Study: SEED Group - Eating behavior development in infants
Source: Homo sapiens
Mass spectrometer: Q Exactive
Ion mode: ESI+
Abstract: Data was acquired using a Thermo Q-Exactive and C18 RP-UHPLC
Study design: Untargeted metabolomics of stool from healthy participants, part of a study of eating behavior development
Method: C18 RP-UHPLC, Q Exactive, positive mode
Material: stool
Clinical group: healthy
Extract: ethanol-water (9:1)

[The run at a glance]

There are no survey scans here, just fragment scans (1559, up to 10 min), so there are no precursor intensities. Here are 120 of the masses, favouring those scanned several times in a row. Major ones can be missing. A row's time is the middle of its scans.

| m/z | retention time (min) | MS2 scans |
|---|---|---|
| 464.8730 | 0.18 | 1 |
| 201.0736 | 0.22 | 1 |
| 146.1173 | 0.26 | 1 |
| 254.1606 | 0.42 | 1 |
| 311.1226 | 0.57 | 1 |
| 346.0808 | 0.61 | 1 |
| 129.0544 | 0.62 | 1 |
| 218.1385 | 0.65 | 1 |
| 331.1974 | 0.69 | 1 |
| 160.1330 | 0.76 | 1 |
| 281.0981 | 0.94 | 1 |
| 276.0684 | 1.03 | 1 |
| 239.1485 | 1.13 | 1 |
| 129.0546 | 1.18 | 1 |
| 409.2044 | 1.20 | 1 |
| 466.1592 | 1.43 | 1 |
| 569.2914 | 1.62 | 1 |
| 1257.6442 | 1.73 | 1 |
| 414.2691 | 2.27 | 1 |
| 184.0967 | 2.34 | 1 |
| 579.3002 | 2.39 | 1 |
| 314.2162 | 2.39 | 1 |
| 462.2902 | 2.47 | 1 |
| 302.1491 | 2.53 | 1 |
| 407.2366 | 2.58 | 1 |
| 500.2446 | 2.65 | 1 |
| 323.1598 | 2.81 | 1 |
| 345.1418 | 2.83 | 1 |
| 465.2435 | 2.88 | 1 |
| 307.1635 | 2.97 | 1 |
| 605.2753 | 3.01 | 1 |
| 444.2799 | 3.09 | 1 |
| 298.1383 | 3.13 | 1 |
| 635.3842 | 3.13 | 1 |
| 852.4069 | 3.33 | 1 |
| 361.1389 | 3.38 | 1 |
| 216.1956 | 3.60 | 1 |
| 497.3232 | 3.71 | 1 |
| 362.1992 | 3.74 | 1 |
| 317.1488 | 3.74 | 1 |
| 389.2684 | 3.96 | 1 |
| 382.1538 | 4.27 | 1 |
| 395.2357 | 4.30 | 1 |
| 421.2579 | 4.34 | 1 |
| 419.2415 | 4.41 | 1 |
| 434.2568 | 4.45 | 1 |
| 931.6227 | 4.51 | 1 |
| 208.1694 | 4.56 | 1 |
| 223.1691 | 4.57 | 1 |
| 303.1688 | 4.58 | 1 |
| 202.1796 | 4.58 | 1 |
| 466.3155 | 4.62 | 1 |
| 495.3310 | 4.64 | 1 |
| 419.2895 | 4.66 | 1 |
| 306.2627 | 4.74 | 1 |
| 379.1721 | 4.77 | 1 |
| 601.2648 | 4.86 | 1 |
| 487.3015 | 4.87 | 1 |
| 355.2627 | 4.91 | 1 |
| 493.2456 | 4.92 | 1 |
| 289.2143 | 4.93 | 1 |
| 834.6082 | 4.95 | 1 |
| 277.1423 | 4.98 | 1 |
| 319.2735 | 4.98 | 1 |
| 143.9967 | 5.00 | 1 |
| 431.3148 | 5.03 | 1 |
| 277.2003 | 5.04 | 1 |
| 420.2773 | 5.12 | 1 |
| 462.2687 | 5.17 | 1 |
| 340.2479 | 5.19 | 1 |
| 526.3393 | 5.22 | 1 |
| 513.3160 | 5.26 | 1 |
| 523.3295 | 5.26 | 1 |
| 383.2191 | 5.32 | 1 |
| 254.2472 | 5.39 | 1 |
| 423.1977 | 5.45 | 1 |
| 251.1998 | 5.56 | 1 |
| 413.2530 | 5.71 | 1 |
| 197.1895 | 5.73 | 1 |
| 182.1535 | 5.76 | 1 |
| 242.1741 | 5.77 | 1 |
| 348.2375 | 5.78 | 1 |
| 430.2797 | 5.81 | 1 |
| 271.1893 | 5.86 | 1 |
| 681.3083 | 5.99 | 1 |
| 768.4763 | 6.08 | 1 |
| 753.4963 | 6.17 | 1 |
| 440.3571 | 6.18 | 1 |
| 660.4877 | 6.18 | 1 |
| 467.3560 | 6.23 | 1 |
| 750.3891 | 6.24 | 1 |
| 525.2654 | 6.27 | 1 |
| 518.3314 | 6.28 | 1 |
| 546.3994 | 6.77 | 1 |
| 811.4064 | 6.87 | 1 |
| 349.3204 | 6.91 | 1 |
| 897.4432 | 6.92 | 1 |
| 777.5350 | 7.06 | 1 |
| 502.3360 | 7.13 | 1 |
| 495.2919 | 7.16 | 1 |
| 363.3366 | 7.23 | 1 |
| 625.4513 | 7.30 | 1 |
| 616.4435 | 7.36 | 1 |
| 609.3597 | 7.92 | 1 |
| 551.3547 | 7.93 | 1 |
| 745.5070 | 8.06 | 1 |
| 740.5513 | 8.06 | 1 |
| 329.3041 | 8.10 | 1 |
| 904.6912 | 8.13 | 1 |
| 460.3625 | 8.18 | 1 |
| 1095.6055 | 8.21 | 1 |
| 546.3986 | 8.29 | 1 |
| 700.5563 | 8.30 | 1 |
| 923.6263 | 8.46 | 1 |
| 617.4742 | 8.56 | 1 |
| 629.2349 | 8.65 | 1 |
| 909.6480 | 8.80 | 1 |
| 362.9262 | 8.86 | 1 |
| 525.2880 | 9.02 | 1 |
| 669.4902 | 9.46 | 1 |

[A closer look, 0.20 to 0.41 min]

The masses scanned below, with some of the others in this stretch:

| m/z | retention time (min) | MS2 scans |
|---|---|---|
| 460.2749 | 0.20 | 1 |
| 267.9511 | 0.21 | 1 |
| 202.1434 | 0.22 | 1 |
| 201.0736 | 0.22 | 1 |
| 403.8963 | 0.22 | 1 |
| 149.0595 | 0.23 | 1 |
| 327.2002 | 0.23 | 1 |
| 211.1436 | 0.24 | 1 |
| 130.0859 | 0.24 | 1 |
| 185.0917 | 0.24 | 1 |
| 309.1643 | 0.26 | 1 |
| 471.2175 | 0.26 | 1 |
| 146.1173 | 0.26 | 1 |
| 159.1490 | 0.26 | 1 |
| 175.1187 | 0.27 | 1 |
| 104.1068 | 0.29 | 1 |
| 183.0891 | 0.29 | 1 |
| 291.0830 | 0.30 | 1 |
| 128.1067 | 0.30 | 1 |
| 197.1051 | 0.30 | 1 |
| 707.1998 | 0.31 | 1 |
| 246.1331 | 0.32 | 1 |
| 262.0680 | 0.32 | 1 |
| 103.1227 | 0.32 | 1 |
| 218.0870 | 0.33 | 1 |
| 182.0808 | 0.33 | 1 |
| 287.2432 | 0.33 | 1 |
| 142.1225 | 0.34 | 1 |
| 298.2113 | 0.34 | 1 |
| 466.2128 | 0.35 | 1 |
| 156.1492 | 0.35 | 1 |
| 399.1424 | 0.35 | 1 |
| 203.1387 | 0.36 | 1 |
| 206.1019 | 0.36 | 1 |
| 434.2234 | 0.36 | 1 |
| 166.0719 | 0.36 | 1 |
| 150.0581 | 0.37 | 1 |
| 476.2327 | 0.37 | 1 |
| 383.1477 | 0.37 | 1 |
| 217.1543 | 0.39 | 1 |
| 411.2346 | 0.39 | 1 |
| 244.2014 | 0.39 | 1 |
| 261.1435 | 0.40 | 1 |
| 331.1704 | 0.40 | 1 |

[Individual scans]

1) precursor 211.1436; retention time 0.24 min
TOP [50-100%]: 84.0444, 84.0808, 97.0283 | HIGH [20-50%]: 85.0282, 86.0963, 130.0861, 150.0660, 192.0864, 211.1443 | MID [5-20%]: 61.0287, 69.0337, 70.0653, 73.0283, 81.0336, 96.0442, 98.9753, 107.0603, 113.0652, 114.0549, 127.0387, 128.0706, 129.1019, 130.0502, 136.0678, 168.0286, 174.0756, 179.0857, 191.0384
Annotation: Ion C11H19N2O2+, likely [M+H]+ of C11H18N2O2; structure open. This scan alone may not settle the call.
Candidates for C11H18N2O2 [M+H]+, with the chance of each:
- Cyclo(proline-leucine), CC(C)CC1NC(=O)C2CCCN2C1=O, p=0.34
- something else, p=0.66
Assigned peaks:
- 211.1443 precursor
- 130.0861 C6H12NO2+
- 129.1019 C6H13N2O+
- 128.0706 C6H10NO2+
- 114.0549 C5H8NO2+
- 107.0603 C6H7N2+
- 97.0283 C5H5O2+
- 96.0442 C5H6NO+
- 86.0963 C5H12N+
- 85.0282 C4H5O2+
- 84.0808 C5H10N+
- 84.0444 C4H6NO+
- 81.0336 C5H5O+
- 73.0283 C3H5O2+
- 70.0653 C4H8N+
- 69.0337 C4H5O+
- 61.0287 C2H5O2+

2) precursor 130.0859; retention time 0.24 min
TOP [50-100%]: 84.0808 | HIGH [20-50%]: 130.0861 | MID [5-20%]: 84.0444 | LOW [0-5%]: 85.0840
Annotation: [M+H]+ of C6H11NO2; best candidate, uncertain: Pipecolic acid, O=C(O)C1CCCCN1. Class: Carboxylic acids and derivatives.
Candidates for C6H11NO2 [M+H]+, with the chance of each:
- Pipecolic acid, O=C(O)C1CCCCN1, p=0.70
- something else, p=0.30
Assigned peaks:
- 130.0861 precursor
- 84.0808 C5H10N+
- 84.0444 C4H6NO+

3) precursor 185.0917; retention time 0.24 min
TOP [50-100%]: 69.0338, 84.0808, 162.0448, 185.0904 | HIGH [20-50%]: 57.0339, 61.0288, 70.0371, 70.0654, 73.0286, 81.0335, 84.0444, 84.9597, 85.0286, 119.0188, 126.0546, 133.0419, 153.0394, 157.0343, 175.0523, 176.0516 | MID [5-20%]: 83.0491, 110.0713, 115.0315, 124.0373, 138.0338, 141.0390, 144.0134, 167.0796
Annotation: Ion C8H13N2O3+, likely [M+H]+ of C8H12N2O3; structure open.
Assigned peaks:
- 185.0904 precursor
- 126.0546 C6H8NO2+
- 85.0286 C4H5O2+
- 84.0808 C5H10N+
- 84.0444 C4H6NO+
- 83.0491 C5H7O+
- 81.0335 C5H5O+
- 73.0286 C3H5O2+
- 70.0654 C4H8N+
- 69.0338 C4H5O+
- 61.0288 C2H5O2+
- 57.0339 C3H5O+

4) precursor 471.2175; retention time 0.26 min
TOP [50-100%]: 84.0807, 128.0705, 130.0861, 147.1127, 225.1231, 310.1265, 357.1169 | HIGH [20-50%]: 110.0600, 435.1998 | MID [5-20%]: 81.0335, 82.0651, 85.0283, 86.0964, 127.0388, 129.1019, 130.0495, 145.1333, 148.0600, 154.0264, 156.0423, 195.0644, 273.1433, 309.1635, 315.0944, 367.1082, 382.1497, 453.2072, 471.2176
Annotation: Tentative composition C18H35N2O12+.
Assigned peaks:
- 471.2176 precursor
- 453.2072 C18H33N2O11+
- 382.1497 C18H24NO8+
- 357.1169 C16H21O9+
- 310.1265 C15H20NO6+
- 273.1433 C12H21N2O5+
- 225.1231 C11H17N2O3+
- 195.0644 C10H11O4+
- 156.0423 C7H8O4+•
- 148.0600 C5H10NO4+
- 147.1127 C6H15N2O2+
- 145.1333 C7H17N2O+
- 130.0861 C6H12NO2+
- 130.0495 C5H8NO3+
- 129.1019 C6H13N2O+
- 128.0705 C6H10NO2+
- 127.0388 C6H7O3+
- 110.0600 C6H8NO+
- 86.0964 C5H12N+
- 85.0283 C4H5O2+
- 84.0807 C5H10N+
- 82.0651 C5H8N+
- 81.0335 C5H5O+

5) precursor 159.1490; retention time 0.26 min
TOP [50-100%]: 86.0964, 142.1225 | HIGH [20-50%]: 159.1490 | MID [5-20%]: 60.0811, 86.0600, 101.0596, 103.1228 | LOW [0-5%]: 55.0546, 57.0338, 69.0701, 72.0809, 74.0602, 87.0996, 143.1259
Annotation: Neutral formula C8H18N2O ([M+H]+); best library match C3:0 Cadaverine, SMILES CCC(=O)NCCCCCN.
Assigned peaks:
- 159.1490 precursor
- 142.1225 C8H16NO+
- 103.1228 C5H15N2+
- 86.0964 C5H12N+
- 86.0600 C4H8NO+
- 74.0602 C3H8NO+
- 69.0701 C5H9+
- 60.0811 C3H10N+
- 57.0338 C3H5O+

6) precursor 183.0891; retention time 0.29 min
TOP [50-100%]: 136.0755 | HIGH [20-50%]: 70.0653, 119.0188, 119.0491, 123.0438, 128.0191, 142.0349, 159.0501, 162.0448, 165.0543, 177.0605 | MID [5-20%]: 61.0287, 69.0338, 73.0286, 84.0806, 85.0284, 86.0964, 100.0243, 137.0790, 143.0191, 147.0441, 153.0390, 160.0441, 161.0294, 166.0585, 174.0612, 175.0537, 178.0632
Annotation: By mass alone: 136.0755 C8H10NO+, 86.0964 C5H12N+, 84.0806 C5H10N+, 70.0653 C4H8N+, 61.0287 C2H5O2+. Often a marker: 136.0755 (tyrosine immonium), 70.0653 (proline immonium); isomers are possible. No confident formula. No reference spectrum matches.

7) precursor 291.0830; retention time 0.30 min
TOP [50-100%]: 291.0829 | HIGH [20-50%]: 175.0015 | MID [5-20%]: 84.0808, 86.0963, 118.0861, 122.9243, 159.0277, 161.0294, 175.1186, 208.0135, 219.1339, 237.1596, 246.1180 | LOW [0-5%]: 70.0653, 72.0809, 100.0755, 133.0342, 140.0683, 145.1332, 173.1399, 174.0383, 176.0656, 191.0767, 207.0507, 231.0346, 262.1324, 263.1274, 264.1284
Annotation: By mass alone: 118.0861 C5H12NO2+, 86.0963 C5H12N+, 84.0808 C5H10N+, 72.0809 C4H10N+, 70.0653 C4H8N+. Often a marker: 84.0808 (lysine or pipecolate immonium); isomers are possible. No confident formula. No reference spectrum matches.

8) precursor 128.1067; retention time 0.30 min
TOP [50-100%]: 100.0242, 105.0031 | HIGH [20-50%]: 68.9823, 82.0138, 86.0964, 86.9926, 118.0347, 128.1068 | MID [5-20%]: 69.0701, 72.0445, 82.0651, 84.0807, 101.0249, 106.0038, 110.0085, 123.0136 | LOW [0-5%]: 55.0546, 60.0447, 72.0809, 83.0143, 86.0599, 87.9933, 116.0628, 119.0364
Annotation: Tentative composition C7H14NO+. Some main peaks are unassigned, so the spectrum may be mixed.

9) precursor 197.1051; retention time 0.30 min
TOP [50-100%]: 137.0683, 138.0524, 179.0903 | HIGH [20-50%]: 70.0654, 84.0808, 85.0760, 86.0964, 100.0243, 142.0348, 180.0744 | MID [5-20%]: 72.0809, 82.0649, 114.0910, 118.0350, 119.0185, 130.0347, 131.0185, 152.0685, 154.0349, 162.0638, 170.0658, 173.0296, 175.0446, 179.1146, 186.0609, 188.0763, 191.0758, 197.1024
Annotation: Appears at about the same time as scan 5, and together they fit one molecule, C8H18N2O, as [M+H]+ there and [M+K]+ here. That would make the ion C8H18KN2O+.

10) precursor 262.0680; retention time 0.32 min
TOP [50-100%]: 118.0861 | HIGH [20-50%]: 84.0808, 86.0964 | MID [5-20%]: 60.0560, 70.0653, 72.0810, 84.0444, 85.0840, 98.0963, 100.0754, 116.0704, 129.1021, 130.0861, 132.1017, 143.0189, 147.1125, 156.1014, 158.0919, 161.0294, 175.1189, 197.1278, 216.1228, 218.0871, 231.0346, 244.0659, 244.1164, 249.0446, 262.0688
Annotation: Ion C8H17KNO6+, likely [M+K]+ of C8H17NO6; structure open. Another ion of the same compound would help confirm this.
Assigned peaks:
- 262.0688 precursor
- 132.1017 C6H14NO2+
- 130.0861 C6H12NO2+
- 118.0861 C5H12NO2+
- 116.0704 C5H10NO2+
- 100.0754 C5H10NO+
- 98.0963 C6H12N+
- 86.0964 C5H12N+
- 84.0808 C5H10N+
- 84.0444 C4H6NO+
- 72.0810 C4H10N+
- 70.0653 C4H8N+

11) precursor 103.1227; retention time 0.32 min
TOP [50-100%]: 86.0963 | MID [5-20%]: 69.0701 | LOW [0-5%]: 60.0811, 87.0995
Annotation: Likely Cadaverine, NCCCCCN (C5H14N2, [M+H]+). Class: Organonitrogen compounds.
Candidates for C5H14N2 [M+H]+, with the chance of each:
- Cadaverine, NCCCCCN, p=0.74
- something else, p=0.26
Assigned peaks:
- 86.0963 C5H12N+

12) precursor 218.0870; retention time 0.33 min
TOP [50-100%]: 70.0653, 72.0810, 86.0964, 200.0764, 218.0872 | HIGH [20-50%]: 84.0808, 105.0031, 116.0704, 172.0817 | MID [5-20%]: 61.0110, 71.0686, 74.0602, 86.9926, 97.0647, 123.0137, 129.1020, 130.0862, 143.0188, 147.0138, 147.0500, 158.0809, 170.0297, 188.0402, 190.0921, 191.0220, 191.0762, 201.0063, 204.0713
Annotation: Losses from the precursor: H2O to 200.0764, HCN to 191.0762, CO to 190.0921, CH2O2 to 172.0817. No confident formula. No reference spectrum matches.

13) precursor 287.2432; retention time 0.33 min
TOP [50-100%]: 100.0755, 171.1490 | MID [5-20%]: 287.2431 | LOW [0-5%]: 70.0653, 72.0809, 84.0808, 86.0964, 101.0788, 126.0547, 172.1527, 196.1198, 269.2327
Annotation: Likely N1,N12-Diacetylspermine, CC(=O)NCCCNCCCCNCCCNC(C)=O (C14H30N4O2, [M+H]+). Class: Carboximidic acids and derivatives.
Candidates for C14H30N4O2 [M+H]+, with the chance of each:
- N1,N12-Diacetylspermine, CC(=O)NCCCNCCCCNCCCNC(C)=O, p=0.73
- something else, p=0.27
Assigned peaks:
- 287.2431 precursor
- 269.2327 C14H29N4O+
- 171.1490 C9H19N2O+
- 100.0755 C5H10NO+
- 70.0653 C4H8N+

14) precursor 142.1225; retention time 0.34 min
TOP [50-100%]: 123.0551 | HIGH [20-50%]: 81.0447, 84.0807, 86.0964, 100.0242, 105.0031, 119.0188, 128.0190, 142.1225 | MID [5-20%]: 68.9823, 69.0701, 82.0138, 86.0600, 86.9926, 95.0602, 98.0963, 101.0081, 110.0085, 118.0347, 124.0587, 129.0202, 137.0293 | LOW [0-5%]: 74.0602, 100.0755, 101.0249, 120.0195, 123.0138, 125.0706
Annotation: Elutes with scan 5, and the two masses fit one molecule, C8H18N2O, as [M+H]+ there and [M+H-NH3]+ here. The ion is then C8H16NO+.

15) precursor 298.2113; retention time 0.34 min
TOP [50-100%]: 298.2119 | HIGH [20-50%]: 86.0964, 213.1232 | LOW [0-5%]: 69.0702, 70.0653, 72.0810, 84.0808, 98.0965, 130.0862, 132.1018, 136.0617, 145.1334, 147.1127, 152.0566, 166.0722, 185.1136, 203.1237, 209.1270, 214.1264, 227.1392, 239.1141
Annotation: By mass alone: 147.1127 C6H15N2O2+, 132.1018 C6H14NO2+, 130.0862 C6H12NO2+, 86.0964 C5H12N+, 84.0808 C5H10N+. Often a marker: 86.0964 (leucine or isoleucine immonium); isomers are possible. Tentative formulas, best first: C15H28N3O3+ 0.24. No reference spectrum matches.

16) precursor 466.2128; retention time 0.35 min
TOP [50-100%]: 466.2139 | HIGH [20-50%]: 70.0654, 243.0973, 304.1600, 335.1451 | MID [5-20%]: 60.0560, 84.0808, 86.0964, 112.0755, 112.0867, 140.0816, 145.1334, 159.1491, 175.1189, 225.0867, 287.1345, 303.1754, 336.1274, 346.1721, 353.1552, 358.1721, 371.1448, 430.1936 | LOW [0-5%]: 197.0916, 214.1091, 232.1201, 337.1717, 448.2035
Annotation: Ion C17H32N5O10+, likely [M+H]+ of C17H31N5O10; structure open. This scan alone may not settle the call.
Candidates for C17H31N5O10 [M+H]+, with the chance of each:
- N=C(N)NCCCC(NCC(=O)C(O)C(O)C(O)CO)C(=O)NC(CCC(=O)O)C(=O)O (in silico), p=0.07
- NC(N)=NCCCC(NCC1(O)OCC(O)C(O)C1O)C(=O)NC(CCC(=O)O)C(=O)O (in silico), p=0.05
- something else, p=0.88
Assigned peaks:
- 466.2139 precursor
- 448.2035 C17H30N5O9+
- 430.1936 C17H28N5O8+
- 371.1448 C16H23N2O8+
- 353.1552 C13H25N2O9+
- 337.1717 C12H25N4O7+
- 336.1274 C13H22NO9+
- 335.1451 C13H23N2O8+
- 304.1600 C11H22N5O5+
- 243.0973 C10H15N2O5+
- 225.0867 C10H13N2O4+
- 214.1091 C11H12N5+
- 197.0916 C9H13N2O3+
- 175.1189 C6H15N4O2+
- 159.1491 C8H19N2O+
- 145.1334 C7H17N2O+
- 140.0816 C6H10N3O+
- 112.0867 C5H10N3+
- 112.0755 C6H10NO+
- 86.0964 C5H12N+
- 84.0808 C5H10N+
- 70.0654 C4H8N+

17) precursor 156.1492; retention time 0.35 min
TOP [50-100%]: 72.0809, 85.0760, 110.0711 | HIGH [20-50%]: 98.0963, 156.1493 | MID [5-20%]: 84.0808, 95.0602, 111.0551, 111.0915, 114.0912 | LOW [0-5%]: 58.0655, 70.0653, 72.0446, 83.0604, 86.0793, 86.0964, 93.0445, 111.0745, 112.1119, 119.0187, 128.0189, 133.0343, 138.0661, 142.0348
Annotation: Tentative composition C8H18N3+.
Assigned peaks:
- 156.1493 precursor
- 112.1119 C7H14N+
- 111.0915 C6H11N2+
- 98.0963 C6H12N+
- 86.0964 C5H12N+
- 85.0760 C4H9N2+
- 84.0808 C5H10N+
- 72.0809 C4H10N+

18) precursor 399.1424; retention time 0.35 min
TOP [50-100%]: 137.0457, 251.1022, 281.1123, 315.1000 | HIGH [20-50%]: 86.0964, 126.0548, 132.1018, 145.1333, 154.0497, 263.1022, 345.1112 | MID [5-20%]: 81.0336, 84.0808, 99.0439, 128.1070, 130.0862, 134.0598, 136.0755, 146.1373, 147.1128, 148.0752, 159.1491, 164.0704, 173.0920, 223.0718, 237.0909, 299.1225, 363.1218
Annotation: Losses from the precursor: 3 H2O to 345.1112, C6H10O5 to 237.0909. By mass alone: 173.0920 C7H13N2O3+, 159.1491 C8H19N2O+, 154.0497 C7H8NO3+, 147.1128 C6H15N2O2+, 136.0755 C8H10NO+, 132.1018 C6H14NO2+, 130.0862 C6H12NO2+, 128.1070 C7H14NO+, 126.0548 C6H8NO2+, 86.0964 C5H12N+, 84.0808 C5H10N+, 81.0336 C5H5O+. Often a marker: 86.0964 (leucine or isoleucine immonium); isomers are possible. Tentative formulas, best first: C15H23N6O5S+ 0.14. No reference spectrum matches.

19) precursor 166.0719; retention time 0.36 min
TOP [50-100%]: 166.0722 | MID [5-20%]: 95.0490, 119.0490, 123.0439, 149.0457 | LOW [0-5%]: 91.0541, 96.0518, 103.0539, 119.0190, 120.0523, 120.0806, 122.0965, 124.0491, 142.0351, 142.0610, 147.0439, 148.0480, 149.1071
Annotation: Tentative composition C6H8N5O+.

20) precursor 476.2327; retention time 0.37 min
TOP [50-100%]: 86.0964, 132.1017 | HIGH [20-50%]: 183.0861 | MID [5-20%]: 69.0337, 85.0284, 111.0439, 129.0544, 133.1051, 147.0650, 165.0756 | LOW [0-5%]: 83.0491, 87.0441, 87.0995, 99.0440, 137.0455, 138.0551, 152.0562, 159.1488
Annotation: Tentative composition C18H38NO13+. This scan alone may not settle the call.
Assigned peaks:
- 183.0861 C6H15O6+
- 165.0756 C6H13O5+
- 147.0650 C6H11O4+
- 129.0544 C6H9O3+
- 111.0439 C6H7O2+
- 85.0284 C4H5O2+
- 83.0491 C5H7O+
- 69.0337 C4H5O+

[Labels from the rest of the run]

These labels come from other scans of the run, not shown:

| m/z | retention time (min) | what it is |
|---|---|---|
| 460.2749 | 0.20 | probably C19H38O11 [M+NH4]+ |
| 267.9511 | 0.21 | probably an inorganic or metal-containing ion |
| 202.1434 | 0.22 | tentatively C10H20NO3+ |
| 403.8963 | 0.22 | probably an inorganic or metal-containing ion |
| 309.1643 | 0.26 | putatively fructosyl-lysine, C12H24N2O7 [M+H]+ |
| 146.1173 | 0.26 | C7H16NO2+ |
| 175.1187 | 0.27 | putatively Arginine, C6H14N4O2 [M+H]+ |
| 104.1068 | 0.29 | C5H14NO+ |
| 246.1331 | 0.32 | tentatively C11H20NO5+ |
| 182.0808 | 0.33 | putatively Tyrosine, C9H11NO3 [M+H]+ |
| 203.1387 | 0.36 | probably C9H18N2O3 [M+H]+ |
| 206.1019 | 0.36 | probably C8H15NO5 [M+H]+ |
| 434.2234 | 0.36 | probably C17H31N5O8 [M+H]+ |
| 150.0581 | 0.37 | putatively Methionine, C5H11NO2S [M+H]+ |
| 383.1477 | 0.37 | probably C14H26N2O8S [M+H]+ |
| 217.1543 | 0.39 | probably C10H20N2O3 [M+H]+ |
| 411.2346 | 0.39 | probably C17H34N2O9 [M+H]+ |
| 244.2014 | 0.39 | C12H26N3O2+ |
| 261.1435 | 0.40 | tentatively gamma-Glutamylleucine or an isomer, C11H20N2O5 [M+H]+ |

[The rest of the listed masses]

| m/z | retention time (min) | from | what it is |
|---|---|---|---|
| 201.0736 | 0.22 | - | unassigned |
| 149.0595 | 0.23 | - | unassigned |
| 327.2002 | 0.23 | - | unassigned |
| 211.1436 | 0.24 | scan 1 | probably C11H18N2O2 [M+H]+ |
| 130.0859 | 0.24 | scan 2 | tentatively Pipecolic acid, C6H11NO2 [M+H]+ |
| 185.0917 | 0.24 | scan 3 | probably C8H12N2O3 [M+H]+ |
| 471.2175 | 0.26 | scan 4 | tentatively C18H35N2O12+ |
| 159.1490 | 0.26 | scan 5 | putatively C3:0 Cadaverine, C8H18N2O [M+H]+ |
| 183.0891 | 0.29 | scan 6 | unassigned |
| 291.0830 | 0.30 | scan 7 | unassigned |
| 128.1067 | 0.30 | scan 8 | tentatively C7H14NO+ (the spectrum may be mixed) |
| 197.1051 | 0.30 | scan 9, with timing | probably [M+K]+ of the molecule that gives 159.1490 (putatively C3:0 Cadaverine) |
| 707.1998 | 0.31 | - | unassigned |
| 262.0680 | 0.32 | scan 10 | probably C8H17NO6 [M+K]+ |
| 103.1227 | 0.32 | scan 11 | likely Cadaverine, C5H14N2 [M+H]+ |
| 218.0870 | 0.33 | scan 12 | unassigned |
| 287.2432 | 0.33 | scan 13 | likely N1,N12-Diacetylspermine, C14H30N4O2 [M+H]+ |
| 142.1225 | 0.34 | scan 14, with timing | probably [M+H-NH3]+ of the molecule that gives 159.1490 (putatively C3:0 Cadaverine) |
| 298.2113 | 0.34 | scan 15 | unassigned |
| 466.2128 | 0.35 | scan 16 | probably C17H31N5O10 [M+H]+ |
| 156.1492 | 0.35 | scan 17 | tentatively C8H18N3+ |
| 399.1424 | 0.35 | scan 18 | unassigned |
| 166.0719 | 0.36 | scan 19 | tentatively C6H8N5O+ |
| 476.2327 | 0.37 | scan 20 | tentatively C18H38NO13+ |
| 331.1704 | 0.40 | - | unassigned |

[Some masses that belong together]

- At 0.26 min, 3 masses probably come from one molecule, putatively C3:0 Cadaverine (C8H18N2O): 159.1490 [M+H]+, 197.1051 [M+K]+ and 142.1225 [M+H-NH3]+.